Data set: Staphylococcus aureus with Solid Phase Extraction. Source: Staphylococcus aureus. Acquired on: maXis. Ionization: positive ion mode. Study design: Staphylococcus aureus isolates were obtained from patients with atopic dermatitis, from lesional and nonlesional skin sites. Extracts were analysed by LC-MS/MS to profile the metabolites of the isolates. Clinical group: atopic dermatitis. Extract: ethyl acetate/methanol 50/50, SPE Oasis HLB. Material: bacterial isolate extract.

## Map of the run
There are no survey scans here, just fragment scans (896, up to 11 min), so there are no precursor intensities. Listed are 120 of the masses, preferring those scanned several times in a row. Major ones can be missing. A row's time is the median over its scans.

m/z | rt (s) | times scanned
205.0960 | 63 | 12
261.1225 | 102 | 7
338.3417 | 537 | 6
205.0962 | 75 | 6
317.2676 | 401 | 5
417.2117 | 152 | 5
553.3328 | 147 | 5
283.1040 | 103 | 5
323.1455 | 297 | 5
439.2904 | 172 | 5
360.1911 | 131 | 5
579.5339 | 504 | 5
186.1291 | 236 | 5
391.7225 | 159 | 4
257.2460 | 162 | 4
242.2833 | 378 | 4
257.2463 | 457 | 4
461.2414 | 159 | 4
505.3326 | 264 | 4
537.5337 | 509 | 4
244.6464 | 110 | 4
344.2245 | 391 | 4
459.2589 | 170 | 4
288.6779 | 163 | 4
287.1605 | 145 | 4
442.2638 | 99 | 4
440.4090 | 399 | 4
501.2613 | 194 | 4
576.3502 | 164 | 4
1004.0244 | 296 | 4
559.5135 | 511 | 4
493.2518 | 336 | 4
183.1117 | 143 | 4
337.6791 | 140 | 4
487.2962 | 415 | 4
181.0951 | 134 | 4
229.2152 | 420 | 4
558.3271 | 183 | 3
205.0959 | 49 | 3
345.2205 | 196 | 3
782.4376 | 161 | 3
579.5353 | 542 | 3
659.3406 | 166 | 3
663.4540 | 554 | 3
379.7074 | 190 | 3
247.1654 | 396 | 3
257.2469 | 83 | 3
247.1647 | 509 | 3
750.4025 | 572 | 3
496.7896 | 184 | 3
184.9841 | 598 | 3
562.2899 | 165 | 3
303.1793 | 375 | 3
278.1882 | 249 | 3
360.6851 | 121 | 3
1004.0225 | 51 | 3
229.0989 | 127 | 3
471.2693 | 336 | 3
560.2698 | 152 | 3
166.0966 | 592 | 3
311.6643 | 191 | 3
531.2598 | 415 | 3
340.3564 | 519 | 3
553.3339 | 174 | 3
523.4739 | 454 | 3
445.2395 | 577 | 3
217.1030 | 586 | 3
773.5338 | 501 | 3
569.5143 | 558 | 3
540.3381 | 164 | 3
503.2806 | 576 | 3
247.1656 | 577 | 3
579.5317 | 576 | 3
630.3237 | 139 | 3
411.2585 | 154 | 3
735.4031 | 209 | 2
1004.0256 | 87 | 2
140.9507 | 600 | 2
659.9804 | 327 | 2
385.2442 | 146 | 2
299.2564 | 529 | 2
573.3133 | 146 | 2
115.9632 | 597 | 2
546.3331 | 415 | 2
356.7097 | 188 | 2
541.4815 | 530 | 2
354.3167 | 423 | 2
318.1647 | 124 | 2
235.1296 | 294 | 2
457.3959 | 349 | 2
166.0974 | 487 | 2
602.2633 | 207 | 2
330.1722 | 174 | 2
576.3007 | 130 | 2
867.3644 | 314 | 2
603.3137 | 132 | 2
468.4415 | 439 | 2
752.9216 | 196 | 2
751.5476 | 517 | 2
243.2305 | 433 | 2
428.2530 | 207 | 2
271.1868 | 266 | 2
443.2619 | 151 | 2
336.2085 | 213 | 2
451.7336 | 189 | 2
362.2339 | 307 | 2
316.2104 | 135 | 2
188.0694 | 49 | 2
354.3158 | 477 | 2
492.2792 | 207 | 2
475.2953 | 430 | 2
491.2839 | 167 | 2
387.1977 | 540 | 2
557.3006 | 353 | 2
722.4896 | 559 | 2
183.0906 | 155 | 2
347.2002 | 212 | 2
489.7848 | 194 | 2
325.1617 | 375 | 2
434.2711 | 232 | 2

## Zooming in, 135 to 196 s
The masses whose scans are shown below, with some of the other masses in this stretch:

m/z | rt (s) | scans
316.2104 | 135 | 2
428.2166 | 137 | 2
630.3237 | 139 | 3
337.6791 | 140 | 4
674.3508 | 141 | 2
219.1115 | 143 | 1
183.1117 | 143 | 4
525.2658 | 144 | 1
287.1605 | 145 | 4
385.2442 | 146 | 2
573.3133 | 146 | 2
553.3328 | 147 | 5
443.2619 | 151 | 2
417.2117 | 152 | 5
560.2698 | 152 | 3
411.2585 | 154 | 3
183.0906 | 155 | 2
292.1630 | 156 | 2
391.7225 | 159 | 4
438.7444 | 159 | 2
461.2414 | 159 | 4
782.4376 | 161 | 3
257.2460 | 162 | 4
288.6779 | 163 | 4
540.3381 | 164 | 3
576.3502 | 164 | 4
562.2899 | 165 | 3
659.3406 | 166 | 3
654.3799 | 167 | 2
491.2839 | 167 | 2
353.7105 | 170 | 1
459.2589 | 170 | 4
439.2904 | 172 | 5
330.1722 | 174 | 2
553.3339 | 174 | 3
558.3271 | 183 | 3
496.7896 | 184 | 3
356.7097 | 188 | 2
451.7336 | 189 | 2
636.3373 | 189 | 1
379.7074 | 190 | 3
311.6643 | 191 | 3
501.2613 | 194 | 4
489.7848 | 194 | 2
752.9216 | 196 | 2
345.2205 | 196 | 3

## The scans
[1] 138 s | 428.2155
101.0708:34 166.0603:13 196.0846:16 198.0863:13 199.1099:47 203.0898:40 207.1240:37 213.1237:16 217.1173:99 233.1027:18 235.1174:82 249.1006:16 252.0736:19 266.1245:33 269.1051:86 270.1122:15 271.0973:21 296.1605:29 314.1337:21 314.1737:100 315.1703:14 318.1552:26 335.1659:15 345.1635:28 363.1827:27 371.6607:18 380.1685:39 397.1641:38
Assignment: Small ions: 101.0708 C4H9N2O+. Formula candidates: C23H30N3O5+, score 0.14. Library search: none.

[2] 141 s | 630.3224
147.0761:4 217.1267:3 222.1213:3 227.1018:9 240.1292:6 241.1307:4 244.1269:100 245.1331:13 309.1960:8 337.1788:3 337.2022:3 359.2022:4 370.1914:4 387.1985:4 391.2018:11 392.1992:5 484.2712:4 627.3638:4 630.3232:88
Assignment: Ion C30H44N7O8+, likely [M+H]+ of C30H43N7O8; structure open. Class: Polypeptides.
Assigned peaks:
309.1960: C20H25N2O+
240.1292: C6H18N5O5+
147.0761: C5H11N2O3+
Ranked candidates for C30H43N7O8 [M+H]+:
NCCCCC(NC(=O)C1CCC(=O)N1)C(=O)NC(Cc1ccccc1)C(=O)N1CCCC1C(=O)NC(CCC(N)=O)C(=O)O (in silico) 23%
other 77%

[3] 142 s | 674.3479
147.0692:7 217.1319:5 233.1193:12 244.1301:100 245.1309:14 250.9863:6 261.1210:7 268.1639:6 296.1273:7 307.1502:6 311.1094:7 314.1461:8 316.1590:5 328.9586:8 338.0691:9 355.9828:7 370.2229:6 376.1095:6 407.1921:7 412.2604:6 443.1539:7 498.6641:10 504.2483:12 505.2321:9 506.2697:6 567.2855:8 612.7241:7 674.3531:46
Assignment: Ion C32H48N7O9+, likely [M+H]+ of C32H47N7O9; structure open. A better scan would help confirm this.
Assigned peaks:
674.3531: precursor
268.1639: C13H22N3O3+
250.9863: C4H3N4O9+
217.1319: C13H17N2O+
Ranked candidates for C32H47N7O9 [M+H]+:
CC(N)C(=O)NC(C(=O)N1CCCC1C(=O)NC(Cc1ccc(O)cc1)C(=O)N1CCCC1C(=O)NC(CCC(N)=O)C(=O)O)C(C)C 29%
other 71%

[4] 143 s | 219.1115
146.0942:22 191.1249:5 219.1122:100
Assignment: Composition C12H15N2O2+; not identified further. A better scan would help confirm this.
Assigned peaks:
219.1122: precursor
146.0942: C10H12N+ (loss of C2H3NO2)
Ranked candidates for C12H14N2O2 [M+H]+:
Cyclo(L-Phe-Ala), CC1NC(=O)C(Cc2ccccc2)NC1=O 41%
other 59%

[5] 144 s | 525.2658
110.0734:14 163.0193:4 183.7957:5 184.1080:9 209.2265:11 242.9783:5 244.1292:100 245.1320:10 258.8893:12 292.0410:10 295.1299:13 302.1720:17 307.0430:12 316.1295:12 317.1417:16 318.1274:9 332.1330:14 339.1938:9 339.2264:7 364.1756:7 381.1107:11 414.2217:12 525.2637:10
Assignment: Ion C23H37N6O8+, likely [M+H]+ of C23H36N6O8; structure open. A better scan would help confirm this.
Assigned peaks:
525.2637: precursor
414.2217: C19H32N3O7+
381.1107: C14H17N6O7+
318.1274: C12H20N3O7+
307.0430: C14H11O8+
295.1299: C14H19N2O5+
292.0410: C13H10NO7+
244.1292: C10H18N3O4+
209.2265: C15H29+
184.1080: C8H14N3O2+

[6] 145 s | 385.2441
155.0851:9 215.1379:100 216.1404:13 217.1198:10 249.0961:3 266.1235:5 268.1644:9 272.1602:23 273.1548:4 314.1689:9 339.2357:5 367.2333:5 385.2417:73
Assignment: Ion C18H33N4O5+, likely [M+H]+ of C18H32N4O5; structure open.
Assigned peaks:
385.2417: precursor
367.2333: C18H31N4O4+ (loss of H2O)
339.2357: C17H31N4O3+ (loss of CH2O2)
314.1689: C14H24N3O5+ (loss of C4H9N)
272.1602: C12H22N3O4+
268.1644: C13H22N3O3+
217.1198: C9H17N2O4+
215.1379: C10H19N2O3+
155.0851: C12H11+
Ranked candidates for C18H32N4O5 [M+H]+:
CCC(C)C(N)C(=O)NCC(=O)N1CCCC1C(=O)NC(C(=O)O)C(C)C (in silico) 7%
CC(C)CC(N)C(=O)NCC(=O)N1CCCC1C(=O)NC(C(=O)O)C(C)C (in silico) 7%
other 86%

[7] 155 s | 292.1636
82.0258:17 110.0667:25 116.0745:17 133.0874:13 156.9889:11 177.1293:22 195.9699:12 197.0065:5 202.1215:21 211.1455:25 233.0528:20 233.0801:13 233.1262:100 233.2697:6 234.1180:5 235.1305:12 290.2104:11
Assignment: Formula candidates: C15H22N3O3+, score 0.08. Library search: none.

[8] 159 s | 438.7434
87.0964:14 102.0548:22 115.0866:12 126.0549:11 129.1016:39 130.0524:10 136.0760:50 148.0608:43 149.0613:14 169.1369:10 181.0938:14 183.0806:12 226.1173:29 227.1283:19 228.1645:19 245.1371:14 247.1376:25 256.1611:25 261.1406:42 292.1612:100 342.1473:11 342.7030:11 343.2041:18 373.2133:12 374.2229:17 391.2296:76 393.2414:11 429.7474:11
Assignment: Small ions: 115.0866 C5H11N2O+, 102.0548 C4H8NO2+. No confident formula. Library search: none.

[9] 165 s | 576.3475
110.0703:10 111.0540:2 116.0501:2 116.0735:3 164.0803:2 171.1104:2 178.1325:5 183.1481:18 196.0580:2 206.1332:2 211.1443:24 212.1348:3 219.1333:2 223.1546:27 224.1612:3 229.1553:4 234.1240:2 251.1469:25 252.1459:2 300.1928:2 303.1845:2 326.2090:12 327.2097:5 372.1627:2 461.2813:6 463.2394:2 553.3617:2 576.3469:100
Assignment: Ion C28H46N7O6+, likely [M+H]+ of C28H45N7O6; structure open.
Assigned peaks:
576.3469: precursor
463.2394: C25H31N6O3+
461.2813: C23H37N6O4+
303.1845: C21H23N2+
234.1240: C12H16N3O2+
212.1348: C5H18N5O4+
211.1443: C11H19N2O2+
183.1481: C10H19N2O+
178.1325: C10H16N3+
164.0803: C8H10N3O+
116.0501: C8H6N+
111.0540: C5H7N2O+
110.0703: C5H8N3+
Ranked candidates for C28H45N7O6 [M+H]+:
CC(C)CC(NC(=O)C1CCCN1C(=O)C(CC(C)C)NC(=O)C(N)Cc1cnc[nH]1)C(=O)N1CCCC1C(=O)O 18%
CCC(C)C(NC(=O)C(N)Cc1cnc[nH]1)C(=O)N1CCCC1C(=O)NC(CC(C)C)C(=O)N1CCCC1C(=O)O (in silico) 7%
CCC(C)C(NC(=O)C1CCCN1C(=O)C(NC(=O)C(N)Cc1cnc[nH]1)C(C)CC)C(=O)N1CCCC1C(=O)O (in silico) 5%
CC(C)CC(N)C(=O)NC(Cc1cnc[nH]1)C(=O)N1CCCC1C(=O)NC(CC(C)C)C(=O)N1CCCC1C(=O)O (in silico) 3%
other 67%

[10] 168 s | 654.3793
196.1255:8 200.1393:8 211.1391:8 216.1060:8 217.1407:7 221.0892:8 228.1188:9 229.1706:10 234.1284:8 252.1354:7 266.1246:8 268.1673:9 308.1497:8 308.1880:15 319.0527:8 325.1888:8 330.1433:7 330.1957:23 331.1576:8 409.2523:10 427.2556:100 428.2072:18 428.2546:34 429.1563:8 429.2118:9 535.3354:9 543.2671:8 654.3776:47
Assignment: Ion formula probably C30H52N7O9+.
Assigned peaks:
654.3776: precursor
429.1563: C17H25N4O9+
428.2072: C13H30N7O9+
229.1706: C15H21N2+
211.1391: C6H19N4O4+
200.1393: C9H18N3O2+
Ranked candidates for C30H51N7O9 [M+H]+:
CCC(C)C(NC(=O)C(N)CC(N)=O)C(=O)N1CCCC1C(=O)N1CCCC1C(=O)NC(CC(C)C)C(=O)NC(C(=O)O)C(C)O 20%
CC(C)CC(NC(=O)C1CCCN1C(=O)C1CCCN1C(=O)C(CC(C)C)NC(=O)C(N)CC(N)=O)C(=O)NC(C(=O)O)C(C)O 7%
other 73%

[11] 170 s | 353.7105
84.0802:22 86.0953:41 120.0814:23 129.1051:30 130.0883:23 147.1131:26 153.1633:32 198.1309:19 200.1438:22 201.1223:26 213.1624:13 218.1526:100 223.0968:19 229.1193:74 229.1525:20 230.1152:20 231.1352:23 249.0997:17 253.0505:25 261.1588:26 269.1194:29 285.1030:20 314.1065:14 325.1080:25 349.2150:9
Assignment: Small ions: 153.1633 C11H21+, 86.0953 C5H12N+, 84.0802 C5H10N+. Often a marker: 86.0953 (leucine or isoleucine immonium), 84.0802 (lysine or pipecolate immonium); isomers are possible. No confident formula. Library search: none.

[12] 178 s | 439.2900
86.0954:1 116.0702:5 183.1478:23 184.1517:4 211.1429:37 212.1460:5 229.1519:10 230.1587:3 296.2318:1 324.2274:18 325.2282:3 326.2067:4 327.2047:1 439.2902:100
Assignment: Ion C22H39N4O5+, likely [M+H]+ of C22H38N4O5; structure open.
Assigned peaks:
439.2902: precursor
324.2274: C17H30N3O3+
229.1519: C11H21N2O3+
211.1429: C11H19N2O2+
183.1478: C10H19N2O+
116.0702: C5H10NO2+
Ranked candidates for C22H38N4O5 [M+H]+:
CC(C)CC(N)C(=O)N1CCCC1C(=O)NC(CC(C)C)C(=O)N1CCCC1C(=O)O (in silico) 7%
CCC(C)C(N)C(=O)N1CCCC1C(=O)NC(CC(C)C)C(=O)N1CCCC1C(=O)O (in silico) 4%
CCC(C)C(NC(=O)C1CCCN1C(=O)C(N)CC(C)C)C(=O)N1CCCC1C(=O)O (in silico) 3%
other 86%

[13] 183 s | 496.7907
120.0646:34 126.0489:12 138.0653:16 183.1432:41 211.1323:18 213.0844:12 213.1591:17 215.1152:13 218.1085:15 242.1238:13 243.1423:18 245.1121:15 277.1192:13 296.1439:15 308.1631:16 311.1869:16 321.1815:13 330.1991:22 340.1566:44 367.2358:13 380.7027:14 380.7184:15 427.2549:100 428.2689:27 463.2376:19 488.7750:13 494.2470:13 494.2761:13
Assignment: Small ions: 120.0646 C4H10NO3+. No confident formula. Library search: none.

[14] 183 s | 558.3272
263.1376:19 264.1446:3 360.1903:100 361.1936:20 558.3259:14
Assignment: [M+H]+ of C29H43N5O6; probably CC(C)C(N)C(=O)NC(C(=O)N1CCCC1C(=O)N1CCCC1C(=O)NC(Cc1ccccc1)C(=O)O)C(C)C or a near isomer.
Assigned peaks:
558.3259: precursor
263.1376: C14H19N2O3+

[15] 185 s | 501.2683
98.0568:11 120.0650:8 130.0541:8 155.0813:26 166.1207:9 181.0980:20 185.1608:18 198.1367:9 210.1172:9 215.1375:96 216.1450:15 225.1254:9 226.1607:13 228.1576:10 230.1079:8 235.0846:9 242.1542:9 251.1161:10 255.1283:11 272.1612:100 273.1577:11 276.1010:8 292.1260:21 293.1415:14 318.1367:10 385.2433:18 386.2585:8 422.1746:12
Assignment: Ion formula probably C27H33N8O2+. A better scan would help confirm this.
Assigned peaks:
385.2433: C19H29N8O+
318.1367: C18H16N5O+
293.1415: C17H17N4O+
255.1283: C8H15N8O2+
251.1161: C16H15N2O+
242.1542: C16H20NO+
235.0846: C15H11N2O+
226.1607: C16H20N+
225.1254: C16H17O+
216.1450: C8H18N5O2+
181.0980: C9H13N2O2+
155.0813: C7H11N2O2+
Ranked candidates for C27H32N8O2 [M+H]+:
CCc1nc(N)nc(N)c1-c1ccc(OCCCOc2ccc(-c3c(N)nc(N)nc3CC)cc2)cc1 20%
other 80%

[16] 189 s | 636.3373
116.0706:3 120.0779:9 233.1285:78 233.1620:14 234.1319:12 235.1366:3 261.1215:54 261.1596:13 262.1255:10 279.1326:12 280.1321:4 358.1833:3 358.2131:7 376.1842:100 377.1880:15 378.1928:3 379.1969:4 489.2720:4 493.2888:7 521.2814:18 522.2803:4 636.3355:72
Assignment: Ion C34H46N5O7+, likely [M+H]+ of C34H45N5O7; structure open.
Assigned peaks:
636.3355: precursor
279.1326: C14H19N2O4+
261.1596: C15H21N2O2+
261.1215: C14H17N2O3+
233.1285: C13H17N2O2+
Ranked candidates for C34H45N5O7 [M+H]+:
CCC(C)C(NC(=O)C(N)Cc1ccccc1)C(=O)N1CCCC1C(=O)NC(Cc1ccc(O)cc1)C(=O)N1CCCC1C(=O)O (in silico) 12%
CC(C)CC(NC(=O)C(N)Cc1ccccc1)C(=O)N1CCCC1C(=O)NC(Cc1ccc(O)cc1)C(=O)N1CCCC1C(=O)O (in silico) 3%
other 85%

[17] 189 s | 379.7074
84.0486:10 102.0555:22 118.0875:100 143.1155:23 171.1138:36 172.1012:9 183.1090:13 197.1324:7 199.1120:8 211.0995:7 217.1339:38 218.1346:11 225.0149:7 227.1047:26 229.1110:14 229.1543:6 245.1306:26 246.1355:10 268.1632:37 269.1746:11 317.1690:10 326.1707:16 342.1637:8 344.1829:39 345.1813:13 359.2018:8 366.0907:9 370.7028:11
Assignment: Small ions: 118.0875 C5H12NO2+, 102.0555 C4H8NO2+. No confident formula. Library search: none.

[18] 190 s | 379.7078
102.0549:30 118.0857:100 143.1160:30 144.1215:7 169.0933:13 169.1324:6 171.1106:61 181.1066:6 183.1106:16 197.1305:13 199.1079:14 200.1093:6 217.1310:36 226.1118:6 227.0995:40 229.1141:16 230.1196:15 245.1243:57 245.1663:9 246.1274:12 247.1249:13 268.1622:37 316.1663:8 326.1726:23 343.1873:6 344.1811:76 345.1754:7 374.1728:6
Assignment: Small ions: 118.0857 C5H12NO2+, 102.0549 C4H8NO2+. No confident formula. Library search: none.

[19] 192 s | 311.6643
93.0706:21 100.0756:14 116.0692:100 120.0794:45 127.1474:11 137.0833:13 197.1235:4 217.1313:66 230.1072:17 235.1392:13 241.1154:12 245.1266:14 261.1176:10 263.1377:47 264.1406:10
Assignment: Small ions: 93.0706 C7H9+. No confident formula. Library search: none.

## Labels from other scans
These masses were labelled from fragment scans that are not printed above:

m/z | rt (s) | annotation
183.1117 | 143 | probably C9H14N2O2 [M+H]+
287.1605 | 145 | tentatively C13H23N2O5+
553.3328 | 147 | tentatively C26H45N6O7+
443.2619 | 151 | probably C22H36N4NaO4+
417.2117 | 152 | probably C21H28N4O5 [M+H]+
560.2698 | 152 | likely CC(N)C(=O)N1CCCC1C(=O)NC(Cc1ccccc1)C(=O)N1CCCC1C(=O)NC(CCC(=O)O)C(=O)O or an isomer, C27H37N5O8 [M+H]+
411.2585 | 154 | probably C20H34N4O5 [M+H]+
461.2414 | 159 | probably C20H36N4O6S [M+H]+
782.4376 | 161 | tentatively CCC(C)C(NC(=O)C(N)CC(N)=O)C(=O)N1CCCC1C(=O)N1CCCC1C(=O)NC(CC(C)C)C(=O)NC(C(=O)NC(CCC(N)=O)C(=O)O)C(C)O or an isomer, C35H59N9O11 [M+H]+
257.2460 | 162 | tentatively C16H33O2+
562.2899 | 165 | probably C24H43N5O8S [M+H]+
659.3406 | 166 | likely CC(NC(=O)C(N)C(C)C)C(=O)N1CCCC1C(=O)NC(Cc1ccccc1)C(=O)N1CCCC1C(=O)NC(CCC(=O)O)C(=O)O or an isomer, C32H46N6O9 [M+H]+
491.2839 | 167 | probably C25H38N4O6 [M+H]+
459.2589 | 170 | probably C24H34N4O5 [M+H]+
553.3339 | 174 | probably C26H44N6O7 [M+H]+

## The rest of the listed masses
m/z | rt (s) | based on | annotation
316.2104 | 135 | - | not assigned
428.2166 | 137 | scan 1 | not assigned
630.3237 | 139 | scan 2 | probably C30H43N7O8 [M+H]+
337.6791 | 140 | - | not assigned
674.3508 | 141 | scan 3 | probably C32H47N7O9 [M+H]+
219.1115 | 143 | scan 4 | probably C12H15N2O2+
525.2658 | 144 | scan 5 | probably C23H36N6O8 [M+H]+
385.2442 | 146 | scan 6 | probably C18H32N4O5 [M+H]+
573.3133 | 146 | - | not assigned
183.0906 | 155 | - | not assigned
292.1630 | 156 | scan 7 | not assigned
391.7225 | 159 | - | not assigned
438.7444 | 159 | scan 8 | not assigned
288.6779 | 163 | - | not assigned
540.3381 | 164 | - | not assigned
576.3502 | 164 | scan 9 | probably C28H45N7O6 [M+H]+
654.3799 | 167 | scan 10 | tentatively C30H52N7O9+
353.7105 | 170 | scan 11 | not assigned
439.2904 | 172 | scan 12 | probably C22H38N4O5 [M+H]+
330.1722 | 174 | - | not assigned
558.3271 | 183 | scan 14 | likely CC(C)C(N)C(=O)NC(C(=O)N1CCCC1C(=O)N1CCCC1C(=O)NC(Cc1ccccc1)C(=O)O)C(C)C or an isomer, C29H43N5O6 [M+H]+
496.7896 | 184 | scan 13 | not assigned
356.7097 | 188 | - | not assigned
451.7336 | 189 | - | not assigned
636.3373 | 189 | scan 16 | probably C34H45N5O7 [M+H]+
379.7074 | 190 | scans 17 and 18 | not assigned
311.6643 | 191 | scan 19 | not assigned
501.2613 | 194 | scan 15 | tentatively C27H33N8O2+
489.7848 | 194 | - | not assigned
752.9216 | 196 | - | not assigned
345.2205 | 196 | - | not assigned